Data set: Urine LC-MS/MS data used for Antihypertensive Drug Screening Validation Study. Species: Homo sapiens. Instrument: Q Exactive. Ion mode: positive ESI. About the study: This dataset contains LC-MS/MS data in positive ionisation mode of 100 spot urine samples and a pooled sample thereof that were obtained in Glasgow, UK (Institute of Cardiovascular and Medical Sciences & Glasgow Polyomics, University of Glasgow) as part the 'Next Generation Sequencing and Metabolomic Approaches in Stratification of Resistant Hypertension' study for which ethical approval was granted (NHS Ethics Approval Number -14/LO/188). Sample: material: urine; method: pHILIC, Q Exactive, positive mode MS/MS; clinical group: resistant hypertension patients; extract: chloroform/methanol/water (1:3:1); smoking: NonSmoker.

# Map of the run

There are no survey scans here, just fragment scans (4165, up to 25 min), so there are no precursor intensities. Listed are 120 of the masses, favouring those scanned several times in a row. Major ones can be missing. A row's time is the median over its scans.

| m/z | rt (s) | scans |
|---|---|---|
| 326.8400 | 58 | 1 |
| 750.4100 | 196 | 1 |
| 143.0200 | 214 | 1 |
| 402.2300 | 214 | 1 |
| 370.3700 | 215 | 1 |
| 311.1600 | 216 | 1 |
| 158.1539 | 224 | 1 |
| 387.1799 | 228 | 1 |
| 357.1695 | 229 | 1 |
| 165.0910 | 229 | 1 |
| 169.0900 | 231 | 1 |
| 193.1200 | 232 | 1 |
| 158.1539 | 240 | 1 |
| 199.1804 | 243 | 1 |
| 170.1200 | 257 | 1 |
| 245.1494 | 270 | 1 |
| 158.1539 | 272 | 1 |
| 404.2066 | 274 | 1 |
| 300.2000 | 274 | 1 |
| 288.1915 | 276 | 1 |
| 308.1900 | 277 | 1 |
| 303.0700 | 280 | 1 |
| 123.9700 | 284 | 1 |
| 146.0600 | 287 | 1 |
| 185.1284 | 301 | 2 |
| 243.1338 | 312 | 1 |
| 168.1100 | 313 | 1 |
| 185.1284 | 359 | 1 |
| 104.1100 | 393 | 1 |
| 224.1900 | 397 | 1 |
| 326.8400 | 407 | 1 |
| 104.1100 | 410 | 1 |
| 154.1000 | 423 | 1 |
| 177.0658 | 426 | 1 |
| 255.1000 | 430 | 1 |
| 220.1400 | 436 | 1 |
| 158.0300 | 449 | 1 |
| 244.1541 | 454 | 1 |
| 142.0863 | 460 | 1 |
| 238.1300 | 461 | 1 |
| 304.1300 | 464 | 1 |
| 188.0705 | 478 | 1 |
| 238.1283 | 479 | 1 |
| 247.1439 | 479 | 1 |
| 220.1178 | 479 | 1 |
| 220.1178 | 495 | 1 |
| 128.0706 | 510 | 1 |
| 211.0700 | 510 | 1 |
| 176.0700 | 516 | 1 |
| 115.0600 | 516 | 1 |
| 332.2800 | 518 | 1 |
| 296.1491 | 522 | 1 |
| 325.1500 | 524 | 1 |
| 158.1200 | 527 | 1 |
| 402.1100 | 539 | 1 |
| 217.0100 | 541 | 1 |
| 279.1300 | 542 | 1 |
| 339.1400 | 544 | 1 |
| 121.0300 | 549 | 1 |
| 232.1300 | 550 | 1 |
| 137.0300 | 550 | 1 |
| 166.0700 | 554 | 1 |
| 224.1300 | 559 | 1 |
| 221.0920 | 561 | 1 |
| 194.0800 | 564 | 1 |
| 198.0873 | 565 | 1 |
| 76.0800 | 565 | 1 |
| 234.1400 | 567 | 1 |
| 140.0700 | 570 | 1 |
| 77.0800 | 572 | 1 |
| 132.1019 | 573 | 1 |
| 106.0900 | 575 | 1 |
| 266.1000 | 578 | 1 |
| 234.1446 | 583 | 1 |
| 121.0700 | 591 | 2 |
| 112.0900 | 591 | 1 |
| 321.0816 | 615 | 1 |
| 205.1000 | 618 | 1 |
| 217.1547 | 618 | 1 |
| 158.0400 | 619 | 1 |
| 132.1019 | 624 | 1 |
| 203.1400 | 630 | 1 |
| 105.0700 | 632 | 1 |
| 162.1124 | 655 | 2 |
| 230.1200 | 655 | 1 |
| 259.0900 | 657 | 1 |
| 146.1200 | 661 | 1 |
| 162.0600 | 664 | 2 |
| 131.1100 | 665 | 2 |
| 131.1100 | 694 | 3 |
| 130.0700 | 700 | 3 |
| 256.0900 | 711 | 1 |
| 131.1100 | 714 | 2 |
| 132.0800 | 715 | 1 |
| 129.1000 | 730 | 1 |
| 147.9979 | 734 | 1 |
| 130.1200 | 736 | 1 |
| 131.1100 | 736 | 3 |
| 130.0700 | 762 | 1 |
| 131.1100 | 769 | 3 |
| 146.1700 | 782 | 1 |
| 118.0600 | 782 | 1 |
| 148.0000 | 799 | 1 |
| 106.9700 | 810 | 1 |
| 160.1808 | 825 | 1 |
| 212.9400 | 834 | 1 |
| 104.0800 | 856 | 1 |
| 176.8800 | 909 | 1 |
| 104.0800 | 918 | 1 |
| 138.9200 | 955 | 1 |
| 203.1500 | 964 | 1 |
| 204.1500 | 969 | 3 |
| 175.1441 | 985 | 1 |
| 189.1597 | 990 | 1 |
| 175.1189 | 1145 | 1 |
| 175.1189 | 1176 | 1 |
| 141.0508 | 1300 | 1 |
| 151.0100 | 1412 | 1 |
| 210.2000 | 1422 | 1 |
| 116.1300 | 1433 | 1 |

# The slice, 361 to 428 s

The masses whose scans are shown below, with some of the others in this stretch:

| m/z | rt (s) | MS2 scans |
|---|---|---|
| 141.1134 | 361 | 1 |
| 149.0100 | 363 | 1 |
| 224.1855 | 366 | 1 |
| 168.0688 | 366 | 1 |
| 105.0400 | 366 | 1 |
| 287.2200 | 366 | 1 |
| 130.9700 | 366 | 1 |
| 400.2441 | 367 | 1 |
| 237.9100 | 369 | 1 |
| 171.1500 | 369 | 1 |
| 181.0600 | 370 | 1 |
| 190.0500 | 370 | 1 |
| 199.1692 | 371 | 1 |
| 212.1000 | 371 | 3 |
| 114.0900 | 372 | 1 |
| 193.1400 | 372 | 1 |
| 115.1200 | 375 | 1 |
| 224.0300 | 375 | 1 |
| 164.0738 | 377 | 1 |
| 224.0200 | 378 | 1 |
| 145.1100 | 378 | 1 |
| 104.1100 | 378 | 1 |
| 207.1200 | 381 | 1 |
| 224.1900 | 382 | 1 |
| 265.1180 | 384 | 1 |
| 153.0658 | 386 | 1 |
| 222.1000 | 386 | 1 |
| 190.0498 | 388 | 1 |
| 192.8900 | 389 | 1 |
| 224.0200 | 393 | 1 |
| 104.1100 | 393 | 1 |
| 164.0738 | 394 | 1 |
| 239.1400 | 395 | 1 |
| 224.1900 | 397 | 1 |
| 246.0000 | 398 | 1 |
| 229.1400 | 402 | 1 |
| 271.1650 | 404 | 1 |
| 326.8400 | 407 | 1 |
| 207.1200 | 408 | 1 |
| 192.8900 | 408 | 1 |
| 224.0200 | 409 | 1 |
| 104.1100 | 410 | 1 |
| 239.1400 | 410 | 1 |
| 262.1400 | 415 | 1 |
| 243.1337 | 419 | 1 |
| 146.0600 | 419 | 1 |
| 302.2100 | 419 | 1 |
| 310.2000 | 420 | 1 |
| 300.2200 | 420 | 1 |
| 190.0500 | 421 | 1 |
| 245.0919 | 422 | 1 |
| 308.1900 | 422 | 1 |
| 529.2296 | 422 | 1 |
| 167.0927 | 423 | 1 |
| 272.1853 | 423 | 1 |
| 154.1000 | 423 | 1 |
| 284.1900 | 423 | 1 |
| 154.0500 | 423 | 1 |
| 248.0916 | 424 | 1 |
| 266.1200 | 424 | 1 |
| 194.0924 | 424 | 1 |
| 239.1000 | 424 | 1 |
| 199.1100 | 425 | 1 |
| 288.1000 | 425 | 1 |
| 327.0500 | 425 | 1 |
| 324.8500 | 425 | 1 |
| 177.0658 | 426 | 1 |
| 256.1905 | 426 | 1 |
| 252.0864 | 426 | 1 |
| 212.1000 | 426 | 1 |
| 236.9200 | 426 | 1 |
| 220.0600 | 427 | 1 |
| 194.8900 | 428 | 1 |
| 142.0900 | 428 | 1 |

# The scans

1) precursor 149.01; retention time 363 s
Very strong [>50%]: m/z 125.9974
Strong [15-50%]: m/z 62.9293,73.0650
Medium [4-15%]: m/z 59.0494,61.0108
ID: No confident match or formula.

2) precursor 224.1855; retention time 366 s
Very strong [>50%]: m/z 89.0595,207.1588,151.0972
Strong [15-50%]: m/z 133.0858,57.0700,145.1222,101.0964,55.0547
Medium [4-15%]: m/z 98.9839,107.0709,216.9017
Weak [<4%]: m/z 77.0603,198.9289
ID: No annotation.

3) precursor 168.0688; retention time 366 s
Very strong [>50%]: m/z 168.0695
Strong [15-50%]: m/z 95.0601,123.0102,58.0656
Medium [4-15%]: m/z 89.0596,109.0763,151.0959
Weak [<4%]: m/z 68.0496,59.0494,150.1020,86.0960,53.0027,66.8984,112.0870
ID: Low-mass fragments fit 89.0596 C4H9O2+, 86.0960 C5H12N+, 59.0494 C3H7O+, 58.0656 C3H8N+.

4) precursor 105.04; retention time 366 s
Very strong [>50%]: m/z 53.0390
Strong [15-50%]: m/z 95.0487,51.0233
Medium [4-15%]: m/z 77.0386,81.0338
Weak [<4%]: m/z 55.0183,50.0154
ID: Unknown.

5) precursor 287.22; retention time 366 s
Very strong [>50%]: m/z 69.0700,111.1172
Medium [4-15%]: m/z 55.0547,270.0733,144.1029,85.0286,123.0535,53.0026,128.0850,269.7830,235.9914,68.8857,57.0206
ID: Low-mass fragments fit 85.0286 C4H5O2+, 69.0700 C5H9+, 55.0547 C4H7+.

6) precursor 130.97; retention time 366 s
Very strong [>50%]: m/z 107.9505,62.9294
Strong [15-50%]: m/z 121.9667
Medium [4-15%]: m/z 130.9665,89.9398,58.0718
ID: Likely inorganic or metal-containing ion.

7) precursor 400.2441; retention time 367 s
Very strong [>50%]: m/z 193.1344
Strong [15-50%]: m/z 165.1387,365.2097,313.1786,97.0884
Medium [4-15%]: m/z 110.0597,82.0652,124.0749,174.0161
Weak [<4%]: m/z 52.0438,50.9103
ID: Low-mass fragments fit 165.1387 C10H17N2+, 110.0597 C6H8NO+, 82.0652 C5H8N+.

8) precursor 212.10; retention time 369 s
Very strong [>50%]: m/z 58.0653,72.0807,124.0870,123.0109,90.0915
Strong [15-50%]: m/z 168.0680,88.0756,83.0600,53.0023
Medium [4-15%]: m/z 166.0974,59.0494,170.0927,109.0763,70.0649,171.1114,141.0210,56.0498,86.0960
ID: Low-mass fragments fit 170.0927 C7H12N3O2+, 90.0915 C4H12NO+, 88.0756 C4H10NO+, 83.0600 C4H7N2+, 72.0807 C4H10N+, 70.0649 C4H8N+, 59.0494 C3H7O+, 58.0653 C3H8N+, 56.0498 C3H6N+.

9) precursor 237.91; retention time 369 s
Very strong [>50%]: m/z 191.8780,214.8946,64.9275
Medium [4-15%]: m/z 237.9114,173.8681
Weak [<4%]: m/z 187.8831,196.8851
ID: Likely inorganic or metal-containing ion.

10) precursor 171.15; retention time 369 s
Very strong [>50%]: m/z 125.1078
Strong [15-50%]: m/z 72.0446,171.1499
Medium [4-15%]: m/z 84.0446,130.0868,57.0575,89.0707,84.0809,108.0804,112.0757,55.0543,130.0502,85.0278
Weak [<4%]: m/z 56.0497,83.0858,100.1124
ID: Low-mass fragments fit 125.1078 C7H13N2+, 112.0757 C6H10NO+, 89.0707 C3H9N2O+, 84.0809 C5H10N+, 84.0446 C4H6NO+, 72.0446 C3H6NO+, 55.0543 C4H7+.

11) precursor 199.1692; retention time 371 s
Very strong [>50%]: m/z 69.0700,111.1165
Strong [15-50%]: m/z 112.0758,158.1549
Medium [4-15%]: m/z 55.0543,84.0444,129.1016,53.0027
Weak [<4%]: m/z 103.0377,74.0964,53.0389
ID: Low-mass fragments fit 111.1165 C8H15+, 69.0700 C5H9+, 55.0543 C4H7+.

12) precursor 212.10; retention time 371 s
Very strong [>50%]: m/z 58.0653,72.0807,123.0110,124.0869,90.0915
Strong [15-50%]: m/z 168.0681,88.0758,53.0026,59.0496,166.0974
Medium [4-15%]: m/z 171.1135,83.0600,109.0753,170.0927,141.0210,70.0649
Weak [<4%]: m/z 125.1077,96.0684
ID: Low-mass fragments fit 170.0927 C7H12N3O2+, 90.0915 C4H12NO+, 88.0758 C4H10NO+, 83.0600 C4H7N2+, 72.0807 C4H10N+, 70.0649 C4H8N+, 59.0496 C3H7O+, 58.0653 C3H8N+.

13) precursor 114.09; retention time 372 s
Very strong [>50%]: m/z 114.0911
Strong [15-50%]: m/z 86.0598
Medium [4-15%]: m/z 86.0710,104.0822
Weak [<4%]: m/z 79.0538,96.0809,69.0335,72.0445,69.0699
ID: Low-mass fragments fit 96.0809 C6H10N+, 86.0710 C3H8N3+, 86.0598 C4H8NO+, 72.0445 C3H6NO+, 69.0699 C5H9+, 69.0335 C4H5O+.

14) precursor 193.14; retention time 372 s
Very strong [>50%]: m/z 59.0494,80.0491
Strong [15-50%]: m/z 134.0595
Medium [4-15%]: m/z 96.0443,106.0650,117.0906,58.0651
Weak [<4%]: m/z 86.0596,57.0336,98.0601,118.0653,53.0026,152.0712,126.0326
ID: No confident match or formula.

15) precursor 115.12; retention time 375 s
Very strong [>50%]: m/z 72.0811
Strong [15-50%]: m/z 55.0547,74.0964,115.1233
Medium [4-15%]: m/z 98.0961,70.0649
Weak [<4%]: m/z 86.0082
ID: Unassigned.

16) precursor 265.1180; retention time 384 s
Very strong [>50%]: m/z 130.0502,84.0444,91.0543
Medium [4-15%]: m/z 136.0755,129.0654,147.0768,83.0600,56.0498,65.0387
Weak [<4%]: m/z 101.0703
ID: Neutral formula C13H16N2O4 ([M+H]+); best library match Phenylacetylglutamine, SMILES NC(=O)CCC(NC(=O)Cc1ccccc1)C(=O)O.
Peak assignments: 147.0768 C5H11N2O3+ from *NC(CCC(N)=O)C(=O)O; 136.0755 C8H10NO+ from *NC(=O)Cc1ccccc1; 130.0502 C5H8NO3+ from *C(CCC(N)=O)C(=O)O; 129.0654 C5H9N2O2+; 101.0703 C4H9N2O+; 91.0543 C7H7+ benzyl/tropylium; 84.0444 C4H6NO+; 83.0600 C4H7N2+; 56.0498 C3H6N+

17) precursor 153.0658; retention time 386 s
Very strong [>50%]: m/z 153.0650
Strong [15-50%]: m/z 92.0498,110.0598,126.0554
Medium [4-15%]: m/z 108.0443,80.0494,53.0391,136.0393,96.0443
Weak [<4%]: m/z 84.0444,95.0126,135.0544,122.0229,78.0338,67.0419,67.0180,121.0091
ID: [M+H]+ of C7H8N2O2; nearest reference Cn1ccc(=O)c(C(=N)O)c1, or a close isomer.
Peak assignments: 153.0650 precursor; 136.0393 C7H6NO2+ loss of NH3; 108.0443 C6H6NO+ loss of CH3NO; 95.0126 C5H3O2+ loss of C2H6N2; 92.0498 C6H6N+ loss of CH3NO2; 84.0444 C4H6NO+ loss of C3H3NO; 80.0494 C5H6N+ loss of C2H3NO2; 78.0338 C5H4N+ loss of C2H5NO2; 67.0180 C4H3O+ loss of C3H6N2O; 53.0391 C4H5+

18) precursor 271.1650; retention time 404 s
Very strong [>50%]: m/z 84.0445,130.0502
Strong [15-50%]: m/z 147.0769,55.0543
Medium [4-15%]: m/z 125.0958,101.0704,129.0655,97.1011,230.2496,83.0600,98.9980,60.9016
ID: [M+H]+ of FA 8:1 amide of glutamine, C13H22N2O4; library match, given at the level the spectrum supports. Class: N-acyl amide.
Peak assignments: 147.0769 C5H11N2O3+; 130.0502 C5H8NO3+; 129.0655 C5H9N2O2+; 125.0958 C8H13O+; 101.0704 C4H9N2O+; 97.1011 C7H13+; 84.0445 C4H6NO+; 83.0600 C4H7N2+; 55.0543 C4H7+

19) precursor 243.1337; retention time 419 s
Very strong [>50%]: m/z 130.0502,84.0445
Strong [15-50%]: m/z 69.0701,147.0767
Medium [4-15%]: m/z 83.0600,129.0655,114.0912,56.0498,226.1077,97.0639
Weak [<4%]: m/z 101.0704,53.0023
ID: C11H18N2O4, [M+H]+, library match (level 2). SMILES CCCC=CC(=O)NC(CCC(N)=O)C(=O)O.
Peak assignments: 226.1077 C11H16NO4+ loss of NH3; 147.0767 C5H11N2O3+ from *NC(CCC(N)=O)C(=O)O; 130.0502 C5H8NO3+ from *C(CCC(N)=O)C(=O)O; 129.0655 C5H9N2O2+; 114.0912 C6H12NO+ from *NC(=O)C=CCCC; 101.0704 C4H9N2O+; 97.0639 C6H9O+ from *C(=O)C=CCCC; 84.0445 C4H6NO+; 83.0600 C4H7N2+; 69.0701 C5H9+ from *C=CCCC

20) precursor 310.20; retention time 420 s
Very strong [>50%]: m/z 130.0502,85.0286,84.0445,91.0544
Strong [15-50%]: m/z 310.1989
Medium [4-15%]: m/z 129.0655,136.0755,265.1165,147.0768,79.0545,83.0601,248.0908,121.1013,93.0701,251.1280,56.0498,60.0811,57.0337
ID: [M+H]+ of CAR 10:3, C17H27NO4 (rule-based lipid annotation).
Peak assignments: 310.1989 precursor; 251.1280 C14H19O4+ loss of C3H9N; 136.0755 C8H10NO+; 130.0502 C5H8NO3+; 121.1013 C9H13+; 93.0701 C7H9+; 91.0544 C7H7+; 85.0286 C4H5O2+; 84.0445 C4H6NO+; 79.0545 C6H7+; 60.0811 C3H10N+; 57.0337 C3H5O+; 56.0498 C3H6N+

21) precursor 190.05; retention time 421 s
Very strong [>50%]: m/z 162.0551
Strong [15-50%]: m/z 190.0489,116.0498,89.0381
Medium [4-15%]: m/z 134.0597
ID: Kynurenic acid, C10H7NO3, [M+H]+, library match (level 2). SMILES O=C(O)c1cc(=O)c2ccccc2[nH]1. Belongs to Organoheterocyclic compounds > Quinolines and derivatives.
Peak assignments: 190.0489 precursor; 162.0551 C9H8NO2+ loss of CO; 134.0597 C8H8NO+ loss of C2O2; 116.0498 C8H6N+ loss of C2H2O3; 89.0381 C7H5+

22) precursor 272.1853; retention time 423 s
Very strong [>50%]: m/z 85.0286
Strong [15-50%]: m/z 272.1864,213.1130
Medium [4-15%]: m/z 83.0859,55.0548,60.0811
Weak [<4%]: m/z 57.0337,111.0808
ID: [M+H]+ of CAR 7:1, C14H25NO4 (rule-based lipid annotation).
Peak assignments: 272.1864 precursor; 213.1130 C11H17O4+ loss of C3H9N; 85.0286 C4H5O2+; 83.0859 C6H11+; 60.0811 C3H10N+; 55.0548 C4H7+

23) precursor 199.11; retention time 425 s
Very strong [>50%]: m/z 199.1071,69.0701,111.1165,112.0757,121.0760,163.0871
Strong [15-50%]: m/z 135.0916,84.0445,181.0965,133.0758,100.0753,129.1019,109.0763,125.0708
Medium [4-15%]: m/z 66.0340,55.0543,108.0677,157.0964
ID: Low-mass fragments fit 133.0758 C8H9N2+, 121.0760 C7H9N2+, 111.1165 C8H15+, 69.0701 C5H9+, 55.0543 C4H7+.

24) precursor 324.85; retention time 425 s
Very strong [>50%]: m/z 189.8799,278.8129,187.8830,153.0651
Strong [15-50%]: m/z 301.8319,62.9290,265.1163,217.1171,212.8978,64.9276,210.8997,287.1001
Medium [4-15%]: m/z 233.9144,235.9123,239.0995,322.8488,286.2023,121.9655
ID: Likely inorganic or metal-containing ion.

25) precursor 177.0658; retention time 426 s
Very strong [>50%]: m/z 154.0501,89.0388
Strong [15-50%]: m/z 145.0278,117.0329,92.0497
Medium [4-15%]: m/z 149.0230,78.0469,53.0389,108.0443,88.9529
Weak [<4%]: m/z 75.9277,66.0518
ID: The ion at 89.0388 would be the monomer if this is a proton-bound dimer. Low-mass fragments fit 92.0497 C6H6N+, 89.0388 C7H5+.

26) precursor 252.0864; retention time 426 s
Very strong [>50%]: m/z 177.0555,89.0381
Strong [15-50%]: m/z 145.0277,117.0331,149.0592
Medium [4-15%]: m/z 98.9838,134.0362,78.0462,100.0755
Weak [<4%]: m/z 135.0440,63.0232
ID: Low-mass fragments fit 100.0755 C5H10NO+, 89.0381 C7H5+.

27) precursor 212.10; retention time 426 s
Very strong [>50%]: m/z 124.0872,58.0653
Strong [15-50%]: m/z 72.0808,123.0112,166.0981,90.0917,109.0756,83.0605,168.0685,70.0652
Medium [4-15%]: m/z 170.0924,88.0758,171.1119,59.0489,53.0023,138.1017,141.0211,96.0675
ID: Low-mass fragments fit 170.0924 C7H12N3O2+, 90.0917 C4H12NO+, 88.0758 C4H10NO+, 83.0605 C4H7N2+, 72.0808 C4H10N+, 70.0652 C4H8N+, 59.0489 C3H7O+, 58.0653 C3H8N+.

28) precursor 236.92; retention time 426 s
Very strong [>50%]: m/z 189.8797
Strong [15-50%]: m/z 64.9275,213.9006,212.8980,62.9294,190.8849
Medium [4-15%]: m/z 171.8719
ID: Likely inorganic or metal-containing ion.

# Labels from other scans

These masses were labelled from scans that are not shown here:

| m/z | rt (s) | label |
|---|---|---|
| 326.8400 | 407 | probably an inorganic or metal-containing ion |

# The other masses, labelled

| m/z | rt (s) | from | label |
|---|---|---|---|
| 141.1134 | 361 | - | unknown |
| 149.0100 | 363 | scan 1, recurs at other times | unknown (perhaps background, or a peak's tail) |
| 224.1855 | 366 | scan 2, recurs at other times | unknown (perhaps background, or a peak's tail) |
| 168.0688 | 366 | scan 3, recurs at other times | unknown (perhaps background, or a peak's tail) |
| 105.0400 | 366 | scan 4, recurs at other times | unknown (perhaps background, or a peak's tail) |
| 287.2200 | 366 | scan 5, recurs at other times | unknown (perhaps background, or a peak's tail) |
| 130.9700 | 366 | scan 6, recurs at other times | probably an inorganic or metal-containing ion (perhaps background, or a peak's tail) |
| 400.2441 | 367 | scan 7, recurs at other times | unknown (perhaps background, or a peak's tail) |
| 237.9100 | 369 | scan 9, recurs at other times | probably an inorganic or metal-containing ion (perhaps background, or a peak's tail) |
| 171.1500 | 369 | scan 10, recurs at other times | unknown (perhaps background, or a peak's tail) |
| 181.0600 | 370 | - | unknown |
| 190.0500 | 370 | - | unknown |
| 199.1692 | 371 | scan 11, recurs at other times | unknown (perhaps background, or a peak's tail) |
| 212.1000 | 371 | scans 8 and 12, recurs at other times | unknown (perhaps background, or a peak's tail) |
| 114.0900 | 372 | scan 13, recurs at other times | unknown (perhaps background, or a peak's tail) |
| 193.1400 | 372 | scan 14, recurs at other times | unknown (perhaps background, or a peak's tail) |
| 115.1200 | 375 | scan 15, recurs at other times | unknown (perhaps background, or a peak's tail) |
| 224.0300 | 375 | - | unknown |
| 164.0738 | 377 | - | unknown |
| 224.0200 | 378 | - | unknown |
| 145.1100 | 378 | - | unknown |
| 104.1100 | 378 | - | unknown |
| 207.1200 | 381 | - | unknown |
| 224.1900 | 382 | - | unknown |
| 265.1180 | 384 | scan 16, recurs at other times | putatively Phenylacetylglutamine, C13H16N2O4 [M+H]+ (perhaps background, or a peak's tail) |
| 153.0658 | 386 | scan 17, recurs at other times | tentatively Cn1ccc(=O)c(C(=N)O)c1 or an isomer, C7H8N2O2 [M+H]+ (perhaps background, or a peak's tail) |
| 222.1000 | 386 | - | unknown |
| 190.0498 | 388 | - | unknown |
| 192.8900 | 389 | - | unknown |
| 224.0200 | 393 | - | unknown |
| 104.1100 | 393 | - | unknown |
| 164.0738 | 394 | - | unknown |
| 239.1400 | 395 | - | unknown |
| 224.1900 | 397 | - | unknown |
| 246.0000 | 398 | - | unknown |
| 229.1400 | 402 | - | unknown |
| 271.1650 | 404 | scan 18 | putatively FA 8:1 amide of glutamine, C13H22N2O4 [M+H]+ |
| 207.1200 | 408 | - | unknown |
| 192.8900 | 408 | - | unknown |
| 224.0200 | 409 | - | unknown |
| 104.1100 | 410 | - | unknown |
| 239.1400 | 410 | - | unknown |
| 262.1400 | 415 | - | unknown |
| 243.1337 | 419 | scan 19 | putatively CCCC=CC(=O)NC(CCC(N)=O)C(=O)O, C11H18N2O4 [M+H]+ |
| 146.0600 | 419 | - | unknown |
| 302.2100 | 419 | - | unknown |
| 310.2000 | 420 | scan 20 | CAR 10:3, C17H27NO4 [M+H]+ |
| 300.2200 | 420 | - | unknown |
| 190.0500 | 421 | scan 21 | putatively Kynurenic acid, C10H7NO3 [M+H]+ |
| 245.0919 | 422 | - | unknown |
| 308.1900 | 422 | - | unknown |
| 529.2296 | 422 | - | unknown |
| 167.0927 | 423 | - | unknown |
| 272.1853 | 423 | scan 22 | CAR 7:1, C14H25NO4 [M+H]+ |
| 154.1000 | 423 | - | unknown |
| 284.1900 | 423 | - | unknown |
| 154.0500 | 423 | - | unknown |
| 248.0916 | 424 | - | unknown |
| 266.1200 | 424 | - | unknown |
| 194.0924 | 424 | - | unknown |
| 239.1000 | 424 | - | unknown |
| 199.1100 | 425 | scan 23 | unknown |
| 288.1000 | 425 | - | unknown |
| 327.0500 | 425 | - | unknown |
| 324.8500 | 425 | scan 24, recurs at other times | probably an inorganic or metal-containing ion (perhaps background, or a peak's tail) |
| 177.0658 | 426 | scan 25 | unknown |
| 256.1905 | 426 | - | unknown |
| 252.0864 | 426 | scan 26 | unknown |
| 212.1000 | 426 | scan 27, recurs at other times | unknown (perhaps background, or a peak's tail) |
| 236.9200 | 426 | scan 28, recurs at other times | probably an inorganic or metal-containing ion (perhaps background, or a peak's tail) |
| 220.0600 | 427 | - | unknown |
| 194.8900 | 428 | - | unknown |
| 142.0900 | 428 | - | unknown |